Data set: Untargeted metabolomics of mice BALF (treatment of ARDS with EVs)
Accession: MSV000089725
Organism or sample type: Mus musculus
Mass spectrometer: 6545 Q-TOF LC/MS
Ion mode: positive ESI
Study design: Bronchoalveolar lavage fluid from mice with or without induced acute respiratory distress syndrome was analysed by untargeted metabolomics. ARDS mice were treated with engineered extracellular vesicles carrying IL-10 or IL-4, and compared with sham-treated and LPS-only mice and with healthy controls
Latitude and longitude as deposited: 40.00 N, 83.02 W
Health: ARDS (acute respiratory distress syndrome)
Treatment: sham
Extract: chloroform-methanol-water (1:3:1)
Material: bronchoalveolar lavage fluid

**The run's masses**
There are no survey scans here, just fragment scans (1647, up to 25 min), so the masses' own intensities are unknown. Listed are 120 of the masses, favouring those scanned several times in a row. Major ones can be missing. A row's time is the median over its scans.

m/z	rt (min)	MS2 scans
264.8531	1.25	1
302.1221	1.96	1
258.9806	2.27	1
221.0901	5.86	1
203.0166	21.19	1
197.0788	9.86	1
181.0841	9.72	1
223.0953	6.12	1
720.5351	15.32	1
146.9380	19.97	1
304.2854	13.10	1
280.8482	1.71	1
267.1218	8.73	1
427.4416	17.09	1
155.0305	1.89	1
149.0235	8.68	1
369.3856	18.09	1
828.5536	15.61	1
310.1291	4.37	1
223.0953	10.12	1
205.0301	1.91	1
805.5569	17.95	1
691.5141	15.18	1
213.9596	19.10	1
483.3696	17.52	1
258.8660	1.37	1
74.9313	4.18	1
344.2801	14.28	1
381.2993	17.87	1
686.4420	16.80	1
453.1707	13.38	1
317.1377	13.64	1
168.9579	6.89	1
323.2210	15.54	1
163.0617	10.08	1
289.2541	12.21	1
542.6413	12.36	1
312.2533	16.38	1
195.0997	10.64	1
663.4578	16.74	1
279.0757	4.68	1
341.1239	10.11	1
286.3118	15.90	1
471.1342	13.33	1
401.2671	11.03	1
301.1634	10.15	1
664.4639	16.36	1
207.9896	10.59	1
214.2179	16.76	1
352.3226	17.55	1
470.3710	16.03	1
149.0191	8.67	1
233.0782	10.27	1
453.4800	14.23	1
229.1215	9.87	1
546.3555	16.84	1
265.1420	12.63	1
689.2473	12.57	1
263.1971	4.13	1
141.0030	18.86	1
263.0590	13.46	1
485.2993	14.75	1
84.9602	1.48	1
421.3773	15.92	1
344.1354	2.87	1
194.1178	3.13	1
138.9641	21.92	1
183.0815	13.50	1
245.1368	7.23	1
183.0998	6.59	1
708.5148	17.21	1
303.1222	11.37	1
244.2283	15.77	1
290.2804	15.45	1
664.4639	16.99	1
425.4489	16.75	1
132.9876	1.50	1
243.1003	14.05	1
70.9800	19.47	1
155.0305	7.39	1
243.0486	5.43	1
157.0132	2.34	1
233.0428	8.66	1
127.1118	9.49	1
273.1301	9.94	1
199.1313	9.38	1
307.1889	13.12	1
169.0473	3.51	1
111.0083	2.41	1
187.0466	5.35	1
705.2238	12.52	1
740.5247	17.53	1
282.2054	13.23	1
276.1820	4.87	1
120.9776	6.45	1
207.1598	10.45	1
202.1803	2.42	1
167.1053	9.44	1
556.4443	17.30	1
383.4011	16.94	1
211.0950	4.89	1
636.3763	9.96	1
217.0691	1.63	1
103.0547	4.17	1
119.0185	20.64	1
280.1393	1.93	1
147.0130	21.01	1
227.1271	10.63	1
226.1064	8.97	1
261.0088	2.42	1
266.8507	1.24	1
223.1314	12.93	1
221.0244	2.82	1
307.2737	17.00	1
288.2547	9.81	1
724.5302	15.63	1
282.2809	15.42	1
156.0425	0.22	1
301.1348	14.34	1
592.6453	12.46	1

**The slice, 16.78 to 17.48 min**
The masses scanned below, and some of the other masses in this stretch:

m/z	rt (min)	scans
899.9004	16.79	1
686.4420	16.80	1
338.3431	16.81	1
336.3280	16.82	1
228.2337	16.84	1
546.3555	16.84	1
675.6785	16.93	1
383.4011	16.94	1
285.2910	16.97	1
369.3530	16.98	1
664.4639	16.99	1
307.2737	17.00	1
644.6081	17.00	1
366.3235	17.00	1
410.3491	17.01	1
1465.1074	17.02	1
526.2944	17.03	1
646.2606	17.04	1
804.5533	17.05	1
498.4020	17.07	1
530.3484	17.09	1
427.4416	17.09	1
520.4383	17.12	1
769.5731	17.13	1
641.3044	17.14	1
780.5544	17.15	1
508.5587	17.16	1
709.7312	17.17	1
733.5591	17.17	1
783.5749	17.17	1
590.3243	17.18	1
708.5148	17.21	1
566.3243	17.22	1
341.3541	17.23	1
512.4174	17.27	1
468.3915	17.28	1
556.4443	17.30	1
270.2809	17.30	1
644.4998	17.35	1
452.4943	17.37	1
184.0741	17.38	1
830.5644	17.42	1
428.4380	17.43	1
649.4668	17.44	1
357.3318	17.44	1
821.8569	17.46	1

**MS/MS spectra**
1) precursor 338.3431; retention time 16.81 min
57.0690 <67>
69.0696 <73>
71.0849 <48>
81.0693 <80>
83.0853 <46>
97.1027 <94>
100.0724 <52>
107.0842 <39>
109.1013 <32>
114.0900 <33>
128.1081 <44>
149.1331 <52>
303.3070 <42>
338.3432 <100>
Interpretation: Tentatively the lipid FA 22:1 amide (C22H43NO, [M+H]+).

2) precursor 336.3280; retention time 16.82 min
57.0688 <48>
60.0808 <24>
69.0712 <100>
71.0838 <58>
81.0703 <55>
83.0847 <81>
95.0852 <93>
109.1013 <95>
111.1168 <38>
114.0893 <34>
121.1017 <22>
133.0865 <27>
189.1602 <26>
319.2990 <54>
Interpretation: Composition C22H42NO+; not identified further. (p = 0.96).
Fragment ions: 319.2990 C22H39O+ | 121.1017 C9H13+ | 111.1168 C8H15+ | 109.1013 C8H13+ | 95.0852 C7H11+ | 83.0847 C6H11+ | 81.0703 C6H9+ | 60.0808 C3H10N+

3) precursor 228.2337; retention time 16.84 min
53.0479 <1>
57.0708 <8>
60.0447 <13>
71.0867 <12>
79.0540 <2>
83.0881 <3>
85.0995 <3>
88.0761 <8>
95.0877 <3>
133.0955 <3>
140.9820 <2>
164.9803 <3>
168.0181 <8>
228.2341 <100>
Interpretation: Composition C14H30NO+; not identified further. This scan alone may not settle the call.

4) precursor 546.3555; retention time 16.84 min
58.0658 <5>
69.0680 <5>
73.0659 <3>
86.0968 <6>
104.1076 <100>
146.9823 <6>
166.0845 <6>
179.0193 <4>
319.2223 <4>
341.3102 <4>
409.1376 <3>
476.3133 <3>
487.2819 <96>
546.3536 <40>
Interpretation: Tentatively the lipid LPC 18:0 (C26H54NO7P, [M+Na]+). (p = 0.68).
Fragment ions: 546.3536 precursor | 487.2819 C23H45NaO7P+ | 166.0845 C7H13NNaO2+ | 146.9823 C2H5NaO4P+ | 104.1076 C5H14NO+ | 86.0968 C5H12N+ | 58.0658 C3H8N+

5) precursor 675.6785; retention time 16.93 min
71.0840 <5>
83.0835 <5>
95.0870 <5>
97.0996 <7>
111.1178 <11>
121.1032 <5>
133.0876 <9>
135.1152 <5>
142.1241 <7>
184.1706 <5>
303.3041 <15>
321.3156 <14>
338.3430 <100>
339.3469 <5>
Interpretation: Likely the lipid FA 22:1 amide (C22H43NO, [2M+H]+). Another ion of the same compound would help confirm this. (p = 0.73).
Fragment ions: 338.3430 C22H44NO+ | 321.3156 C22H41O+ | 303.3041 C22H39+ | 184.1706 C11H22NO+ | 111.1178 C8H15+

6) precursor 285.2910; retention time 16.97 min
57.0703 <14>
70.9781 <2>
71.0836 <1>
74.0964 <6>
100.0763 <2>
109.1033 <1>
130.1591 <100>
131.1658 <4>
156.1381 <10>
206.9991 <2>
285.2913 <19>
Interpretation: Likely 1,1,3,3-Tetrabutylurea, CCCCN(CCCC)C(O)=[N+](CCCC)CCCC (C17H36N2O, [M+H]+). (p = 0.72).
Candidates for C17H37N2O [M+H]+, with the chance of each: 0.72 1,1,3,3-Tetrabutylurea, CCCCN(CCCC)C(O)=[N+](CCCC)CCCC | 0.28 something else
Fragment ions: 285.2913 precursor | 156.1381 C9H18NO+ | 130.1591 C8H20N+ (piece *N(CCCC)CCCC) | 74.0964 C4H12N+ | 57.0703 C4H9+ (piece *CCCC)

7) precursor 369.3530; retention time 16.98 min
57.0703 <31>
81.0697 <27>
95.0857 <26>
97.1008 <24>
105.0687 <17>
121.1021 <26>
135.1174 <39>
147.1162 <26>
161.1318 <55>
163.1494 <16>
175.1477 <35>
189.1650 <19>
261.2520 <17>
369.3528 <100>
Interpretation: Tentatively Cholesterol, CC(C)CCCC(C)C1CCC2C3CC=C4CC(O)CCC4(C)C3CCC12C (C27H46O, [M+H-H2O]+). (p = 0.58).
Candidates for C27H46O [M+H-H2O]+, with the chance of each: 0.58 Cholesterol, CC(C)CCCC(C)C1CCC2C3CC=C4CC(O)CCC4(C)C3CCC12C | 0.42 something else
Fragment ions: 369.3528 precursor | 189.1650 C14H21+ | 175.1477 C13H19+ | 161.1318 C12H17+ | 147.1162 C11H15+ | 135.1174 C10H15+ | 121.1021 C9H13+ | 97.1008 C7H13+ | 95.0857 C7H11+ | 81.0697 C6H9+ | 57.0703 C4H9+

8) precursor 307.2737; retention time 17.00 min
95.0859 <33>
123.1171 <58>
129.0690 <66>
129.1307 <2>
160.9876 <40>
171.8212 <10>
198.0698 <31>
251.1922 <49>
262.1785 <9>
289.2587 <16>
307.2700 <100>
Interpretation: Appears at about the same time as scan 6, and together they fit one molecule, C17H36N2O, as [M+H]+ there and [M+Na]+ here. Without that clue: No formula scored well. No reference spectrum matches.

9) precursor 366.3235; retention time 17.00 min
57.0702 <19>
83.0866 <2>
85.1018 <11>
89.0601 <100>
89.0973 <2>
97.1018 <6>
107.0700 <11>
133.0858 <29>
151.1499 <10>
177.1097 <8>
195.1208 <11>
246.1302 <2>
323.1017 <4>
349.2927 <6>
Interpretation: C19H44NO5+; most likely C19H40O5 as [M+NH4]+. No structure assigned. (p = 0.96). Likely class: Organooxygen compounds.
Candidates for C19H40O5 [M+NH4]+, with the chance of each: 0.50 2-[2-[2-(2-undecoxyethoxy)ethoxy]ethoxy]ethanol, CCCCCCCCCCCOCCOCCOCCOCCO | 0.04 2-[2-[2-[2-(9-methyldecoxy)ethoxy]ethoxy]ethoxy]ethanol, CC(C)CCCCCCCCOCCOCCOCCOCCO | 0.46 something else
Fragment ions: 107.0700 C4H11O3+ | 97.1018 C7H13+ | 85.1018 C6H13+ | 57.0702 C4H9+

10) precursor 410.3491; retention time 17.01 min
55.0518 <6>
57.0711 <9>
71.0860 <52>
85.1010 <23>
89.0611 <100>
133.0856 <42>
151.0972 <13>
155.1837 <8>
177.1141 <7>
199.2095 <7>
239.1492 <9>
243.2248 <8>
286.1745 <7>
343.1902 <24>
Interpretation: Composition C21H48NO6+; not identified further. (p = 0.96). Likely class: Organooxygen compounds. This scan alone may not settle the call.
Fragment ions: 239.1492 C10H23O6+ | 151.0972 C6H15O4+ | 85.1010 C6H13+ | 71.0860 C5H11+

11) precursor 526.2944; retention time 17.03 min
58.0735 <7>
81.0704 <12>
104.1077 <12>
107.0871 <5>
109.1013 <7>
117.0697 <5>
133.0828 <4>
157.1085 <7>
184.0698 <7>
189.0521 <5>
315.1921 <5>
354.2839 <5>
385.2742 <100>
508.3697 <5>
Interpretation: Composition C27H45NO7P+; not identified further. (p = 0.99). Likely class: Glycerophospholipids.
Fragment ions: 385.2742 C25H37O3+ | 315.1921 C13H32O6P+ | 189.0521 C4H14O6P+ | 117.0697 C9H9+ | 109.1013 C8H13+ | 104.1077 C5H14NO+ | 81.0704 C6H9+

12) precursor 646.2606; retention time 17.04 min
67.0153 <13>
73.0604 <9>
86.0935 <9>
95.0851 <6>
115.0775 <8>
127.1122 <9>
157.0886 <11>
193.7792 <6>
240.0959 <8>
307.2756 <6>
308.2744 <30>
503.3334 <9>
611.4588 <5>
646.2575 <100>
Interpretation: No formula scored well. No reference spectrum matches.

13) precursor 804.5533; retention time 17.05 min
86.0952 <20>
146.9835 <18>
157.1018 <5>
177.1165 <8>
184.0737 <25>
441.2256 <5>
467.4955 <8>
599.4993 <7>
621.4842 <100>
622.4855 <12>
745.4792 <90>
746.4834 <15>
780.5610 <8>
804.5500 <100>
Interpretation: Composition C44H80NNaO8P+; not identified further. (p = 0.99). Likely class: Glycerophospholipids.
Fragment ions: 804.5500 precursor | 745.4792 C41H71NaO8P+ | 157.1018 C12H13+ | 146.9835 C4H4O4P+

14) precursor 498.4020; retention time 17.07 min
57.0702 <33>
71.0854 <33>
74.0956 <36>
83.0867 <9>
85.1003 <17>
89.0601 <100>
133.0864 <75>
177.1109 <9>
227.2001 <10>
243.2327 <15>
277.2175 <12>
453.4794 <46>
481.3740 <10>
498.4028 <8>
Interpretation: Composition C25H56NO8+; not identified further. (p = 0.91).
Fragment ions: 498.4028 precursor | 481.3740 C25H53O8+ | 243.2327 C15H31O2+ | 227.2001 C14H27O2+ | 133.0864 C6H13O3+ | 89.0601 C4H9O2+ | 85.1003 C6H13+ | 83.0867 C6H11+ | 71.0854 C5H11+ | 57.0702 C4H9+

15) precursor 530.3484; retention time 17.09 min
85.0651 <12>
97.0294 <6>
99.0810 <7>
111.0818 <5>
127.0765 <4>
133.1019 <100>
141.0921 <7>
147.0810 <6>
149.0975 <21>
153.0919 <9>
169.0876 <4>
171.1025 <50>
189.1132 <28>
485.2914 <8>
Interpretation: C31H48NO6+; most likely C31H44O6 as [M+NH4]+. No structure assigned. (p = 0.85). Likely class: Benzene and substituted derivatives.
Fragment ions: 485.2914 C29H41O6+ | 189.1132 C9H17O4+ | 171.1025 C9H15O3+ | 153.0919 C9H13O2+ | 147.0810 C10H11O+ | 141.0921 C8H13O2+ | 133.1019 C10H13+ | 127.0765 C7H11O2+ | 99.0810 C6H11O+ | 97.0294 C5H5O2+ | 85.0651 C5H9O+

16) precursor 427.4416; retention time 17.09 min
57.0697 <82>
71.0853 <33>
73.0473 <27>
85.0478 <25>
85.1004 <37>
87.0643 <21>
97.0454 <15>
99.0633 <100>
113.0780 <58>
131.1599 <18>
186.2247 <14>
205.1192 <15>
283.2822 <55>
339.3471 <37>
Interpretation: No formula scored well. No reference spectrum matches.

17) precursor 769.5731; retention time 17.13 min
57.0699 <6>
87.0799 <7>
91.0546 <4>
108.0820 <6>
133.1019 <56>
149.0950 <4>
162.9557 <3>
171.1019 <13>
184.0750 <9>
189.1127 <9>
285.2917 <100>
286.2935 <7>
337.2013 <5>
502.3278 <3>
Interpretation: No formula scored well. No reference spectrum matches.

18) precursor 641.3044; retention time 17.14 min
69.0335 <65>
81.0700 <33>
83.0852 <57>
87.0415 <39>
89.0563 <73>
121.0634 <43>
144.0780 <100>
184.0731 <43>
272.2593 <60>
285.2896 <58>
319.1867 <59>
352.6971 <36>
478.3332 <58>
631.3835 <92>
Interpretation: No formula scored well. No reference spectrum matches.

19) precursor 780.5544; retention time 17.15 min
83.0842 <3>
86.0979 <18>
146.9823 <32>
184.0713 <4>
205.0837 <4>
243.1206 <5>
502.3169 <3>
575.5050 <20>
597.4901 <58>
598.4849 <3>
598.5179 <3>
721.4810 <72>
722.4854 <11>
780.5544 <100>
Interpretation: Tentatively the lipid PC 34:2 (C42H80NO8P, [M+Na]+). (p = 0.58).
Fragment ions: 780.5544 precursor | 721.4810 C39H71NaO8P+ | 597.4901 C39H65O4+ | 243.1206 C10H20NaO5+ | 205.0837 C10H14NaO3+ | 146.9823 C2H5NaO4P+

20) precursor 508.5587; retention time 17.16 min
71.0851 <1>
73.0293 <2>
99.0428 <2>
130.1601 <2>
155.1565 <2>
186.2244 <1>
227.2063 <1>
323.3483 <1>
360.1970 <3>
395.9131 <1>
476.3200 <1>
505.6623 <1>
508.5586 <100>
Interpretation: No formula scored well. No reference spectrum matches.

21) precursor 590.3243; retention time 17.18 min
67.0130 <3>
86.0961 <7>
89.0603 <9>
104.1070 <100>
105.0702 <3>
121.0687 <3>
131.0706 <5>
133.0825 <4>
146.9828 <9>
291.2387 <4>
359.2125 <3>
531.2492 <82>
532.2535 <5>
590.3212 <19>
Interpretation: Tentatively the lipid LPC 22:6 (C30H50NO7P, [M+Na]+). (p = 0.61).
Fragment ions: 590.3212 precursor | 531.2492 C27H41NaO7P+ | 146.9828 C2H5NaO4P+ | 131.0706 C6H11O3+ | 104.1070 C5H14NO+ | 86.0961 C5H12N+

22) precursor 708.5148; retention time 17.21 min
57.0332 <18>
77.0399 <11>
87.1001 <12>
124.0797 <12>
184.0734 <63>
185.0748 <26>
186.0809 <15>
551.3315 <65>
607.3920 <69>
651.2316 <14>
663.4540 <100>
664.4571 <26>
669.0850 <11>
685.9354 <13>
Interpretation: Precursor loses C2H7N to 663.4540. No formula scored well. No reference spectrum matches.

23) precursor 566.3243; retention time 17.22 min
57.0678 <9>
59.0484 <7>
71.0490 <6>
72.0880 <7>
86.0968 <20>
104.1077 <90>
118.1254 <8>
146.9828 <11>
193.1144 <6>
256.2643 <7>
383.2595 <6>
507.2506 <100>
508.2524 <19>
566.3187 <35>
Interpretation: Likely the lipid LPC 20:4 (C28H50NO7P, [M+Na]+). (p = 0.85).
Fragment ions: 566.3187 precursor | 507.2506 C25H41NaO7P+ | 383.2595 C25H35O3+ | 256.2643 C16H34NO+ | 146.9828 C2H5NaO4P+ | 104.1077 C5H14NO+ | 86.0968 C5H12N+ | 71.0490 C4H7O+ | 59.0484 C3H7O+

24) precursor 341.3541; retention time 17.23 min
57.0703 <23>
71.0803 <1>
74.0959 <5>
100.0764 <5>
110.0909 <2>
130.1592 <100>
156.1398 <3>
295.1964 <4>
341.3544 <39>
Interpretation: C21H45N2O+; most likely C21H44N2O as [M+H]+. No structure assigned. (p = 0.99).
Candidates for C21H44N2O [M+H]+, with the chance of each: 0.48 1,1-dibutyl-3-dodecylurea, CCCCCCCCCCCCNC(=O)N(CCCC)CCCC | 0.52 something else
Fragment ions: 341.3544 precursor | 130.1592 C8H20N+ | 100.0764 C5H10NO+ | 74.0959 C4H12N+ | 57.0703 C4H9+

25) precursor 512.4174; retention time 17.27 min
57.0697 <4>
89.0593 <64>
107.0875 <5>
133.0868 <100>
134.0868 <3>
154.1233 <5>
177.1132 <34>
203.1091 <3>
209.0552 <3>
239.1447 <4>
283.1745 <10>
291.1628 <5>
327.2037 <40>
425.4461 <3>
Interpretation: C26H58NO8+; most likely C26H54O8 as [M+NH4]+. No structure assigned. (p = 0.94). Likely class: Organooxygen compounds.
Fragment ions: 327.2037 C14H31O8+ | 283.1745 C12H27O7+ | 177.1132 C8H17O4+ | 154.1233 C9H16NO+ | 133.0868 C6H13O3+ | 89.0593 C4H9O2+

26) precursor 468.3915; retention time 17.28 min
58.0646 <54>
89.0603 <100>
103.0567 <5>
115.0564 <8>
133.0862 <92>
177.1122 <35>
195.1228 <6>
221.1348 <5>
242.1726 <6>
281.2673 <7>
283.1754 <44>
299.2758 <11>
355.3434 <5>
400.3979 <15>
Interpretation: Composition C24H54NO7+; not identified further. (p = 0.95). Likely class: Organooxygen compounds.
Fragment ions: 283.1754 C12H27O7+ | 195.1228 C8H19O5+

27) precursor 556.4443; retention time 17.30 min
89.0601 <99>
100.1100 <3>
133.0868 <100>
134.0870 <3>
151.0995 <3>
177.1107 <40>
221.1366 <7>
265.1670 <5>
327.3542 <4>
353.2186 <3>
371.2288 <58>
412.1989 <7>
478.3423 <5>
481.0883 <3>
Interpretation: [M+NH4]+ of C28H58O9; probably Octaethylene glycol monododecyl ether, CCCCCCCCCCCCOCCOCCOCCOCCOCCOCCOCCOCCO or a near isomer. (p = 0.73). Likely class: Organooxygen compounds.
Fragment ions: 371.2288 C16H35O9+ | 133.0868 C6H13O3+ | 89.0601 C4H9O2+

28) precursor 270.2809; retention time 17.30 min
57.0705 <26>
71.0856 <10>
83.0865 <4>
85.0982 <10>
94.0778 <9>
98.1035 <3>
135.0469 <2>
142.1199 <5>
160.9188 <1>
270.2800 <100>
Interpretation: Composition C17H36NO+; not identified further. (p = 1.00).
Fragment ions: 270.2800 precursor | 83.0865 C6H11+ | 71.0856 C5H11+ | 57.0705 C4H9+

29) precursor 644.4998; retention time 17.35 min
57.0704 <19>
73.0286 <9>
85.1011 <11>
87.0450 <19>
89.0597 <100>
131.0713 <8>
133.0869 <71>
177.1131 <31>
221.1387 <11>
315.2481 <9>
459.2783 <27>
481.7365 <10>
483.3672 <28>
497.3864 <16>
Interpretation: C32H70NO11+; most likely C32H66O11 as [M+NH4]+. No structure assigned. (p = 0.76). Likely class: Organooxygen compounds. This scan alone may not settle the call.
Candidates for C32H66O11 [M+NH4]+, with the chance of each: 0.30 CCCCCCCCCCCCOCCOCCOCCOCCOCCOCCOCCOCCOCCOCCO | 0.05 CC(C)CC(C)CC(CC(C)C)OCCOCCOCCOCCOCCOCCOCCOCCOCCOCCO | 0.03 CCCCCCCCCCC(C)OCCOCCOCCOCCOCCOCCOCCOCCOCCOCCO (in silico) | 0.62 something else
Fragment ions: 497.3864 C29H53O6+ | 459.2783 C20H43O11+ | 221.1387 C10H21O5+ | 177.1131 C8H17O4+ | 133.0869 C6H13O3+ | 131.0713 C6H11O3+ | 89.0597 C4H9O2+ | 87.0450 C4H7O2+ | 85.1011 C6H13+ | 73.0286 C3H5O2+ | 57.0704 C4H9+

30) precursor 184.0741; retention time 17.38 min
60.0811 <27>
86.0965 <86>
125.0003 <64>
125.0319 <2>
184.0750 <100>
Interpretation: Best structure, with high confidence: Phosphocholine, C[N+](C)(C)CCOP(=O)([O-])O (C5H15NO4P, [M]+). (p = 0.96).
Candidates for C5H14NO4P [M]+, with the chance of each: 0.96 Phosphocholine, C[N+](C)(C)CCOP(=O)([O-])O | 0.04 something else
Fragment ions: 184.0750 precursor | 125.0003 C2H6O4P+ | 86.0965 C5H12N+ | 60.0811 C3H10N+ protonated trimethylamine

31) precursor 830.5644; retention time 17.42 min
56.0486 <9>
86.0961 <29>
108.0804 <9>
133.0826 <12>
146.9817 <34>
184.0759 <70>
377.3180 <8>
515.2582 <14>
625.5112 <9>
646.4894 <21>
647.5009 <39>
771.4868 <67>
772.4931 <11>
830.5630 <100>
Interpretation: Precursor loses C3H9N to 771.4868. No formula scored well. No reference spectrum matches.

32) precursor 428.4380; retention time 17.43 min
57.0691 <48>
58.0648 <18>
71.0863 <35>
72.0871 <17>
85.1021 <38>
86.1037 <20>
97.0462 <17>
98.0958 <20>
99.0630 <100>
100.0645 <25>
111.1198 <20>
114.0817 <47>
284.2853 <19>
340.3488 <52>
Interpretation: No formula scored well. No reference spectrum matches.

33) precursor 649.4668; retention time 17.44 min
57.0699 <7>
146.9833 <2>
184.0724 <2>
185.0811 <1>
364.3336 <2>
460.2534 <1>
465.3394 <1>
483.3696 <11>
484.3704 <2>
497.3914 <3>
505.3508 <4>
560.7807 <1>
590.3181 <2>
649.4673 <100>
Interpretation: C36H66NaO8+; most likely C36H66O8 as [M+Na]+. No structure assigned. Another ion of the same compound would help confirm this. (p = 0.75).
Fragment ions: 649.4673 precursor | 505.3508 C28H50NaO6+ | 483.3696 C28H51O6+ | 185.0811 C9H13O4+ | 57.0699 C4H9+

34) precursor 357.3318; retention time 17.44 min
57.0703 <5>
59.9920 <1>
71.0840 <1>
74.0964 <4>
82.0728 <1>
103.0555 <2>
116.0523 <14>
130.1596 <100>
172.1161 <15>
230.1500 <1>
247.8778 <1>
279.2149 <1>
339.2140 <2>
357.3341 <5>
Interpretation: C21H45N2S+; most likely C21H44N2S as [M+H]+. No structure assigned. (p = 0.96). Likely class: Thioureas.
Candidates for C21H44N2S [M+H]+, with the chance of each: 0.22 CCCCCCCCCCCCNC(=S)N(CCCC)CCCC (in silico) | 0.78 something else
Fragment ions: 357.3341 precursor | 172.1161 C9H18NS+ | 130.1596 C8H20N+ | 116.0523 C5H10NS+ | 57.0703 C4H9+

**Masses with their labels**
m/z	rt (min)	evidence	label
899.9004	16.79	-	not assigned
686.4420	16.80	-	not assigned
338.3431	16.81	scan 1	tentatively FA 22:1 amide, C22H43NO [M+H]+, usually a lab contaminant
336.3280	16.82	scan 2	C22H42NO+
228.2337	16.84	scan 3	probably C14H30NO+
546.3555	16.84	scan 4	tentatively LPC 18:0, C26H54NO7P [M+Na]+
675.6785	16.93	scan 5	likely FA 22:1 amide, C22H43NO [2M+H]+, usually a lab contaminant
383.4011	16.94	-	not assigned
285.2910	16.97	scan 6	likely 1,1,3,3-Tetrabutylurea, C17H36N2O [M+H]+, usually a lab contaminant
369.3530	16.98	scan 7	tentatively Cholesterol, C27H46O [M+H-H2O]+
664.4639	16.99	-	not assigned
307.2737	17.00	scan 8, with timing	probably [M+Na]+ of the molecule that gives 285.2910 (likely 1,1,3,3-Tetrabutylurea), usually a lab contaminant
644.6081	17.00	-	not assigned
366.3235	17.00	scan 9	probably C19H40O5 [M+NH4]+
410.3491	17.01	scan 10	probably C21H48NO6+
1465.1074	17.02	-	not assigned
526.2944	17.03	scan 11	C27H45NO7P+
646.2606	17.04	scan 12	not assigned
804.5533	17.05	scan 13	C44H80NNaO8P+
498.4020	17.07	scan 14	C25H56NO8+
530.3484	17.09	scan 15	probably C31H44O6 [M+NH4]+
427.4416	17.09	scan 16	not assigned
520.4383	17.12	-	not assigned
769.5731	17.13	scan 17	not assigned
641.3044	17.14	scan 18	not assigned
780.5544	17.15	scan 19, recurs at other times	tentatively PC 34:2, C42H80NO8P [M+Na]+ (perhaps background, or a peak's tail)
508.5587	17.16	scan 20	not assigned
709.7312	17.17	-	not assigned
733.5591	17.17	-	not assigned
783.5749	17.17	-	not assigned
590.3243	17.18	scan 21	tentatively LPC 22:6, C30H50NO7P [M+Na]+
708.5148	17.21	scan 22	not assigned
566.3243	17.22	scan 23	likely LPC 20:4, C28H50NO7P [M+Na]+
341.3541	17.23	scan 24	probably C21H44N2O [M+H]+
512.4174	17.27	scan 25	probably C26H54O8 [M+NH4]+
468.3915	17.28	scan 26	C24H54NO7+
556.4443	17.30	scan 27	likely Octaethylene glycol monododecyl ether or an isomer, C28H58O9 [M+NH4]+, usually a lab contaminant
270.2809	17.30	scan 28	C17H36NO+
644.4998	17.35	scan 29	probably C32H66O11 [M+NH4]+
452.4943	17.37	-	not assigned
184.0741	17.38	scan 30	Phosphocholine, C5H15NO4P [M]+
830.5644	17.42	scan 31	not assigned
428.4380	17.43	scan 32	not assigned
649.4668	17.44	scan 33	probably C36H66O8 [M+Na]+
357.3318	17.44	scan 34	probably C21H44N2S [M+H]+
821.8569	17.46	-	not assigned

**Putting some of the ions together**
- At 16.97 min, 2 masses probably come from one molecule, likely 1,1,3,3-Tetrabutylurea (C17H36N2O), usually a lab contaminant: 285.2910 [M+H]+ and 307.2737 [M+Na]+.